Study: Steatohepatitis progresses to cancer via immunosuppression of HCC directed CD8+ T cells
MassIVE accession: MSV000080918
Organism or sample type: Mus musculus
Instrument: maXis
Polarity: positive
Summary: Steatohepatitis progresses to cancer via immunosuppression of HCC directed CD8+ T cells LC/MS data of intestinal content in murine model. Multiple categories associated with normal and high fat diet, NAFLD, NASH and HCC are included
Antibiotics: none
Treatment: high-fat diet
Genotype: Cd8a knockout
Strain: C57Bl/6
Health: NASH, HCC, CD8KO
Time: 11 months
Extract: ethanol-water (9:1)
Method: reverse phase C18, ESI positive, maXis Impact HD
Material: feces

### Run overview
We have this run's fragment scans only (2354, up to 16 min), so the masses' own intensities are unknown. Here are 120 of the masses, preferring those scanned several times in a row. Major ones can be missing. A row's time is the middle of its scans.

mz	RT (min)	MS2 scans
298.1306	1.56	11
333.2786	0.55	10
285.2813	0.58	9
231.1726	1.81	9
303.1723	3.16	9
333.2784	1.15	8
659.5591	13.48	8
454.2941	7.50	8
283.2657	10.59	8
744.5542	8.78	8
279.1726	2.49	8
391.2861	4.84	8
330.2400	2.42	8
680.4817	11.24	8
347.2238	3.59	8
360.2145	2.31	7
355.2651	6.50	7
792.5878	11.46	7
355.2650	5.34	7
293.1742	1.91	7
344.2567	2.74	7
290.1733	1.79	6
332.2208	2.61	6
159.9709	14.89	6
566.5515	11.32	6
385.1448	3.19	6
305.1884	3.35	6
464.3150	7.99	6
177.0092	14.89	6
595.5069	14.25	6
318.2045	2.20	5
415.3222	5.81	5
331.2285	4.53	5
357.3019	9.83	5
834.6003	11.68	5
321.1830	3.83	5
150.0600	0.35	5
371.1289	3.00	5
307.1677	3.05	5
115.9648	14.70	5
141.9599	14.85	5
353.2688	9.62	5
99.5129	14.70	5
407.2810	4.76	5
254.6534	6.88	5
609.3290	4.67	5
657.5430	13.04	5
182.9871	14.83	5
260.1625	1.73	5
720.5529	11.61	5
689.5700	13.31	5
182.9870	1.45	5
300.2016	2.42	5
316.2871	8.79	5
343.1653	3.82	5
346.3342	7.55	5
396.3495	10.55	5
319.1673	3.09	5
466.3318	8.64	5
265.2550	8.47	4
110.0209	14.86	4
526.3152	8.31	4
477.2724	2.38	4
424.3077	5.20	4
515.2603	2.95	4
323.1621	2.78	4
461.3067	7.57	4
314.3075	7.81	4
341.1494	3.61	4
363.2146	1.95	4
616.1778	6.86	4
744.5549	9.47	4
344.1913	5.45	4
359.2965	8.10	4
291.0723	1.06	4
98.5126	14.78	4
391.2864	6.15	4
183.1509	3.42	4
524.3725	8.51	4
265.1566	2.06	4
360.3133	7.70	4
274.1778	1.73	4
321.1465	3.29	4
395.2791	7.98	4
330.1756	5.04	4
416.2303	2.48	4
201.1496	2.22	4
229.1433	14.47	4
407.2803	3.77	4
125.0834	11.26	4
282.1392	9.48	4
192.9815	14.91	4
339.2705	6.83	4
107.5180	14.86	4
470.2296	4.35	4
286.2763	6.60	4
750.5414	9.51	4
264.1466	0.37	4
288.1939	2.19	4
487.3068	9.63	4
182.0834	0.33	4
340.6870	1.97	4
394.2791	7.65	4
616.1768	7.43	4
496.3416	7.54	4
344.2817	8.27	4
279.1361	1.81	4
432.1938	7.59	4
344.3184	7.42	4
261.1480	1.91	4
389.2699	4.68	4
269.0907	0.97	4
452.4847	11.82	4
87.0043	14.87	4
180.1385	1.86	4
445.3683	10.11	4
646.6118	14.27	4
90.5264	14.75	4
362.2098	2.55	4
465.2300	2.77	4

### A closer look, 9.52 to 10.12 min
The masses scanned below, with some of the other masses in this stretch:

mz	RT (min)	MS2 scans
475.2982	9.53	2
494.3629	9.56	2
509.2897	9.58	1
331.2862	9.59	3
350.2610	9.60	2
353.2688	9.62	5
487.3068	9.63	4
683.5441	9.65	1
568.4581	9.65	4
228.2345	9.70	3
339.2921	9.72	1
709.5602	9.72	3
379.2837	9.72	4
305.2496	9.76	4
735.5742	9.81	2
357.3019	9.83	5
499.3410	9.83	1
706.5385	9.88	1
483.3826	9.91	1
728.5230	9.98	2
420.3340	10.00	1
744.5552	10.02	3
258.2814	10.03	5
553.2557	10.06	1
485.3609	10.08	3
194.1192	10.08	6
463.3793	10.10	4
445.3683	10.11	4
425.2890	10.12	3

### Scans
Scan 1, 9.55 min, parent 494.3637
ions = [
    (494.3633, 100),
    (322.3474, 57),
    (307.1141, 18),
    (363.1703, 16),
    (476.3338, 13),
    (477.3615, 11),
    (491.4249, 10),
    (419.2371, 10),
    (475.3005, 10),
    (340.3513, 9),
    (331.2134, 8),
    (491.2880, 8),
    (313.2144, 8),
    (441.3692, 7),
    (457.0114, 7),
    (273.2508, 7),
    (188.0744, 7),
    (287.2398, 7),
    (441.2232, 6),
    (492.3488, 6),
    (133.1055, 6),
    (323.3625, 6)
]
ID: The ion is C25H53NO6P+. This scan alone may not settle the call.

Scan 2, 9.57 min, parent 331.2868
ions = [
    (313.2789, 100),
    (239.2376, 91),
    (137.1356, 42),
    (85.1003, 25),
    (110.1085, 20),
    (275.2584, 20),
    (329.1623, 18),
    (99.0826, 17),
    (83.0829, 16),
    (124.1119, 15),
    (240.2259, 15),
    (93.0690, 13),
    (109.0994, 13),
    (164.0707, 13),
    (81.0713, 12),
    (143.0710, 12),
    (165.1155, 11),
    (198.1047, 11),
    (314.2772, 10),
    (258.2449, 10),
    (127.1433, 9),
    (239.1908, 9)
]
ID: Likely formula C19H38O4 ([M+H]+, ion C19H39O4+).

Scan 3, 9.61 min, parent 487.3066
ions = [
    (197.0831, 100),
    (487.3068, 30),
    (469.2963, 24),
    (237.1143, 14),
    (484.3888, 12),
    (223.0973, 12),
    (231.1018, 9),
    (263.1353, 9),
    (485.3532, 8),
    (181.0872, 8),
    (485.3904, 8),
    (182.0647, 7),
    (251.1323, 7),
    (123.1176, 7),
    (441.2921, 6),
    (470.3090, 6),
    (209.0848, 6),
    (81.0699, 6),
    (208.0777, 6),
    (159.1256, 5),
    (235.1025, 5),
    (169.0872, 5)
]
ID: The ion is C29H43O6+. This scan alone may not settle the call. Some main peaks are unassigned, so the spectrum may be mixed.

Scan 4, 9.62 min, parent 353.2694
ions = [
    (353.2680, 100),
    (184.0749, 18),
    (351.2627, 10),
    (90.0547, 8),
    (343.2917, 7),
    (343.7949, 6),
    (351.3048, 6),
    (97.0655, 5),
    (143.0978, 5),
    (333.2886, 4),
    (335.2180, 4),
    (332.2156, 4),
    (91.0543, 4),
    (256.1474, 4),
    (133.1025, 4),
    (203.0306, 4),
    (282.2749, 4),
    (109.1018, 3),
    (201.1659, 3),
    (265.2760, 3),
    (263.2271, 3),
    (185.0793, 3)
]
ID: Comes out with scan 2, and the two masses fit one molecule, C19H38O4, as [M+H]+ there and [M+Na]+ here. Going by this scan only: Low-mass fragments fit 109.1018 C8H13+, 90.0547 C3H8NO2+.

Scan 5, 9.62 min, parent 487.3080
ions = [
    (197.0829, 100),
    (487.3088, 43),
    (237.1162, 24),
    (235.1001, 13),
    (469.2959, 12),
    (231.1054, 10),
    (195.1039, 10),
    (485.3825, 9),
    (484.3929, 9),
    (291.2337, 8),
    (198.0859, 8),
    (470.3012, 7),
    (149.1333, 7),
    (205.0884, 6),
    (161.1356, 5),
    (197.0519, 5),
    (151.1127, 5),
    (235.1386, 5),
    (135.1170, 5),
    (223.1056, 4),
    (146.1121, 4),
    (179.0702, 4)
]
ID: The ion is C29H43O6+. This scan alone may not settle the call.
Peaks: 487.3088 = C29H43O6+ (precursor); 469.2959 = C29H41O5+; 291.2337 = C19H31O2+; 197.0829 = C10H13O4+; 179.0702 = C10H11O3+; 151.1127 = C10H15O+; 149.1333 = C11H17+; 135.1170 = C10H15+

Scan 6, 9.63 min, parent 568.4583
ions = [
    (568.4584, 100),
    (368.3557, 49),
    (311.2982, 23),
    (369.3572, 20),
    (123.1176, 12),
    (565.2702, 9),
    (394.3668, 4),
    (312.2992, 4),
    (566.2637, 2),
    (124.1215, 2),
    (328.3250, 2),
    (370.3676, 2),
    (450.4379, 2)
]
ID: Likely formula C33H61NO6 ([M+H]+, ion C33H62NO6+).
Peaks: 568.4584 = C33H62NO6+ (precursor); 394.3668 = C25H48NO2+; 368.3557 = C23H46NO2+; 123.1176 = C9H15+
Possible structures for C33H61NO6 [M+H]+ (probability): 22% CCCCCCCCCCCCCCCCCC(=O)OCCN1C(C)(C)CC(OC(=O)CCC(=O)O)CC1(C)C (in silico); 78% other

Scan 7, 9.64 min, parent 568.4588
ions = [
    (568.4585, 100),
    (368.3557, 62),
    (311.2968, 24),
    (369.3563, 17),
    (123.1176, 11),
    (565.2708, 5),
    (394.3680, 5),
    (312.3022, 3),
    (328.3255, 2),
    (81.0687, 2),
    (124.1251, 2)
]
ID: Likely formula C33H61NO6 ([M+H]+, ion C33H62NO6+).
Peaks: 568.4585 = C33H62NO6+ (precursor); 394.3680 = C25H48NO2+; 368.3557 = C23H46NO2+; 311.2968 = C20H39O2+; 123.1176 = C9H15+
Possible structures for C33H61NO6 [M+H]+ (probability): 22% CCCCCCCCCCCCCCCCCC(=O)OCCN1C(C)(C)CC(OC(=O)CCC(=O)O)CC1(C)C (in silico); 78% other

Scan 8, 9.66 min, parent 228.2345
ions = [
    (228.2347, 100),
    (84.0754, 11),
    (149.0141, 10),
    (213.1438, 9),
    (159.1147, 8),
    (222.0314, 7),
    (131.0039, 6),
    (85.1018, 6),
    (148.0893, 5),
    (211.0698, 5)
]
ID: Best ion formula, uncertain: C14H30NO+. This scan alone may not settle the call.

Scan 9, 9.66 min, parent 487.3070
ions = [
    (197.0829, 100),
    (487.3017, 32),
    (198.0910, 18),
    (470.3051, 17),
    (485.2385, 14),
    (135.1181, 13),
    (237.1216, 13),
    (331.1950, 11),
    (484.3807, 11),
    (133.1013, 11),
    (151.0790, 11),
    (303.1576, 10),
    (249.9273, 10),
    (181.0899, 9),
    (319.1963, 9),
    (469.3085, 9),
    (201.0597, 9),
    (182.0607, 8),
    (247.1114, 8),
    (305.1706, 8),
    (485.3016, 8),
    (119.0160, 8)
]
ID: The ion is C29H43O6+. This scan alone may not settle the call. Some main peaks are unassigned, so the spectrum may be mixed.

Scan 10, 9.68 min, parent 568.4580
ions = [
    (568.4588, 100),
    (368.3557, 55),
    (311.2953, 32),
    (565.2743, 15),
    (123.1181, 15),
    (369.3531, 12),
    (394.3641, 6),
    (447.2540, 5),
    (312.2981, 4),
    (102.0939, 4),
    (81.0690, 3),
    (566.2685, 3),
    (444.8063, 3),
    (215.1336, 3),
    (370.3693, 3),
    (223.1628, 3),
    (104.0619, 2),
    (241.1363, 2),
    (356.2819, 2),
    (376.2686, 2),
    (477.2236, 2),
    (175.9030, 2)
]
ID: Likely formula C33H61NO6 ([M+H]+, ion C33H62NO6+).
Peaks: 568.4588 = C33H62NO6+ (precursor); 394.3641 = C25H48NO2+; 370.3693 = C23H48NO2+; 368.3557 = C23H46NO2+; 356.2819 = C20H38NO4+; 311.2953 = C20H39O2+; 123.1181 = C9H15+; 81.0690 = C6H9+
Possible structures for C33H61NO6 [M+H]+ (probability): 22% CCCCCCCCCCCCCCCCCC(=O)OCCN1C(C)(C)CC(OC(=O)CCC(=O)O)CC1(C)C (in silico); 78% other

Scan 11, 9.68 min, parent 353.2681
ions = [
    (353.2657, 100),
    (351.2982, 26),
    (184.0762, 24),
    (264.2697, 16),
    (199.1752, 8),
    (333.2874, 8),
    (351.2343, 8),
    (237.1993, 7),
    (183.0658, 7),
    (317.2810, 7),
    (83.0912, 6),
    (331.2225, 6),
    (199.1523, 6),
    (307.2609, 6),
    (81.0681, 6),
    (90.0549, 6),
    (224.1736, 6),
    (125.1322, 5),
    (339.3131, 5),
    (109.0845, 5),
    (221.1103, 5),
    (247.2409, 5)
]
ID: Comes out with scan 2, and the two masses fit one molecule, C19H38O4, as [M+H]+ there and [M+Na]+ here. Without that clue: Precursor loses CH2O2 to 307.2609. Low-mass fragments fit 125.1322 C9H17+, 90.0549 C3H8NO2+.

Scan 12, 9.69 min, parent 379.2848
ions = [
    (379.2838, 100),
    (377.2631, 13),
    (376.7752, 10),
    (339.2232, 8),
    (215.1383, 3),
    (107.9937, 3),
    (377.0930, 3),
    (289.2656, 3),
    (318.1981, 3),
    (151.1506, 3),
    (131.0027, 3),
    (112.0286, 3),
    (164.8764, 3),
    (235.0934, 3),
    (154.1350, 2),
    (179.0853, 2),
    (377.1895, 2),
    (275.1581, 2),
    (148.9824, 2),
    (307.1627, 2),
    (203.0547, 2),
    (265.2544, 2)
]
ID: Best ion formula, uncertain: C21H40NaO4+. This scan alone may not settle the call.

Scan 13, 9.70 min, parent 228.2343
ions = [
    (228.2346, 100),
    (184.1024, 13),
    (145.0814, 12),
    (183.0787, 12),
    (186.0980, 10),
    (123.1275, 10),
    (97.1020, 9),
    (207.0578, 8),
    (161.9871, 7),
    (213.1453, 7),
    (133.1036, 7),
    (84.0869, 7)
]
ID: Best ion formula, uncertain: C14H30NO+. This scan alone may not settle the call.

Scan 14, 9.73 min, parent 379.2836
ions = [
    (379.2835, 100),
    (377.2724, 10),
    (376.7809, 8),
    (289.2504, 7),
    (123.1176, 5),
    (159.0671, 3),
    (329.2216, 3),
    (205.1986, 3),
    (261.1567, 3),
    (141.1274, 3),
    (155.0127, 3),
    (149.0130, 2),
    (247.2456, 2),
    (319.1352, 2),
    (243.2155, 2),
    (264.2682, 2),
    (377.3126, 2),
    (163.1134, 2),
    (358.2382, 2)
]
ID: Best ion formula, uncertain: C21H40NaO4+. This scan alone may not settle the call.

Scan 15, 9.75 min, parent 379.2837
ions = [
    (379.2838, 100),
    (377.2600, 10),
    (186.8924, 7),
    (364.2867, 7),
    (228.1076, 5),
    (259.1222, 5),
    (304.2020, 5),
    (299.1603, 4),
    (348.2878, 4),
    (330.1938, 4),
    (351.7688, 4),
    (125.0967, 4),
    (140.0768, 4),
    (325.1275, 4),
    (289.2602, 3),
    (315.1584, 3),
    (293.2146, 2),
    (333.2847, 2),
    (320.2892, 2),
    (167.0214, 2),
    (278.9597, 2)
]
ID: The ion is C21H40NaO4+. This scan alone may not settle the call.

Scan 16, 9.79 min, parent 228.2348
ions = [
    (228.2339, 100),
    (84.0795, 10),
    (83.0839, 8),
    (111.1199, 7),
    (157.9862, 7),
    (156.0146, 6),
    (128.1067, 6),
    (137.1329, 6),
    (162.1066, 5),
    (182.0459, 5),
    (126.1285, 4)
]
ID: Best ion formula, uncertain: C14H30NO+. This scan alone may not settle the call.

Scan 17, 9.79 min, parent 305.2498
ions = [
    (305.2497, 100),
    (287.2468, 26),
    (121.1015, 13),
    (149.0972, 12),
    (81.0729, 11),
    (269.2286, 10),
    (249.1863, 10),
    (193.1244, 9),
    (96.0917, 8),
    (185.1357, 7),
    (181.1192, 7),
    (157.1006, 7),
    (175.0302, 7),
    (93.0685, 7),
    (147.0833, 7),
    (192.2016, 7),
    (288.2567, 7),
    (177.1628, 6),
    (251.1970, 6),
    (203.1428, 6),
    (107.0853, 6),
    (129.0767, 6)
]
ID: Best ion formula, uncertain: C20H33O2+.

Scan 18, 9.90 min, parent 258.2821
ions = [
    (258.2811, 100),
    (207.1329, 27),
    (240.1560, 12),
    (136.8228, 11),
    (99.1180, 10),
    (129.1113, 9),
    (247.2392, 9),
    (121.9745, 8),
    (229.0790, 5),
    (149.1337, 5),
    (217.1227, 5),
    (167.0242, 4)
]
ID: Low-mass fragments fit 99.1180 C7H15+.

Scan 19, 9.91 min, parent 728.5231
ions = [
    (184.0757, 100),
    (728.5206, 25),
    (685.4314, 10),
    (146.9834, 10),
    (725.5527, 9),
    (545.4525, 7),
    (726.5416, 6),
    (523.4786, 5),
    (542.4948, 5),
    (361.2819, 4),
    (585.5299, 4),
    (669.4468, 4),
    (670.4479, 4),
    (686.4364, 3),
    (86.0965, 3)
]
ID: Best ion formula, uncertain: C38H76NNaO8P+. Likely class: Glycerophospholipids.
Peaks: 728.5206 = C38H76NNaO8P+ (precursor); 184.0757 = C12H10NO+

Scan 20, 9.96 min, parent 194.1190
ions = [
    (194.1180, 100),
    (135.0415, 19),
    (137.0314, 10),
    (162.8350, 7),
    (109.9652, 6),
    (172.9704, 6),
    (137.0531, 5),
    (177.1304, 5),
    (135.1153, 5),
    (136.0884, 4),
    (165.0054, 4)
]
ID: The ion is C11H16NO2+. This scan alone may not settle the call.

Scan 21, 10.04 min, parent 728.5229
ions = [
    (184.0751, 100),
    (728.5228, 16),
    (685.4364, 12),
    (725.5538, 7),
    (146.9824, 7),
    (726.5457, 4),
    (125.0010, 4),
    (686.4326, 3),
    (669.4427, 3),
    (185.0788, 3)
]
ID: Best ion formula, uncertain: C38H76NNaO8P+.

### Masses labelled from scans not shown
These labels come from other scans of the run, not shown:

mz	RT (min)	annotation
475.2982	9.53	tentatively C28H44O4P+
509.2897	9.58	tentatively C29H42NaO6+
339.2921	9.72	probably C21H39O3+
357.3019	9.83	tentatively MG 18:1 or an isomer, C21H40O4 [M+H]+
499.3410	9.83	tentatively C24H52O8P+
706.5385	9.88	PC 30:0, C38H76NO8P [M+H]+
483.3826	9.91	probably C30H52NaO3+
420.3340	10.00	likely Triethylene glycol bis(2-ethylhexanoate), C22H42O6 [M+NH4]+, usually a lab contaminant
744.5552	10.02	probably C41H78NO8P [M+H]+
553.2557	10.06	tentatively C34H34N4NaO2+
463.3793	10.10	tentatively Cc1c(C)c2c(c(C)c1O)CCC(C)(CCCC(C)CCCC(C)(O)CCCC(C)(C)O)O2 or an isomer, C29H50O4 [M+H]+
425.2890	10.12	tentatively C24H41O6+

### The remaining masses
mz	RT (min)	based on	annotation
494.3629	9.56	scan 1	probably C25H53NO6P+
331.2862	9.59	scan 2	probably C19H38O4 [M+H]+
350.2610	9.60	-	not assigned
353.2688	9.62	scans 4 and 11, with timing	probably [M+Na]+ of the molecule that gives 331.2862 (C19H38O4)
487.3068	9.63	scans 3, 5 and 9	probably C29H43O6+ (the spectrum may be mixed)
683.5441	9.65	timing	probably [2M+Na]+ of the molecule that gives 331.2862 (C19H38O4)
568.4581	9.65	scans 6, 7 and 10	probably C33H61NO6 [M+H]+
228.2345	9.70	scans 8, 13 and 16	tentatively C14H30NO+
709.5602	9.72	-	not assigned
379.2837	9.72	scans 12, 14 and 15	tentatively C21H40NaO4+
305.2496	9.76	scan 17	tentatively C20H33O2+
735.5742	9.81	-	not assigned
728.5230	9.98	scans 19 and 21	tentatively C38H76NNaO8P+
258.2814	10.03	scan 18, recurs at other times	not assigned (perhaps background, or a peak's tail)
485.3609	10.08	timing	probably [M+Na]+ of the molecule that gives 463.3793 (C29H50O4)
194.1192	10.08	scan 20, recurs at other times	probably C11H16NO2+ (perhaps background, or a peak's tail)
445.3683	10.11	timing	probably [M+H-H2O]+ of the molecule that gives 463.3793 (C29H50O4)

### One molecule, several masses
- At 9.59 min, 3 masses probably come from one molecule, C19H38O4: 331.2862 [M+H]+, 353.2688 [M+Na]+ and 683.5441 [2M+Na]+.
- At 10.10 min, 3 masses probably come from one molecule, tentatively Cc1c(C)c2c(c(C)c1O)CCC(C)(CCCC(C)CCCC(C)(O)CCCC(C)(C)O)O2 or an isomer (C29H50O4): 463.3793 [M+H]+, 485.3609 [M+Na]+ and 445.3683 [M+H-H2O]+.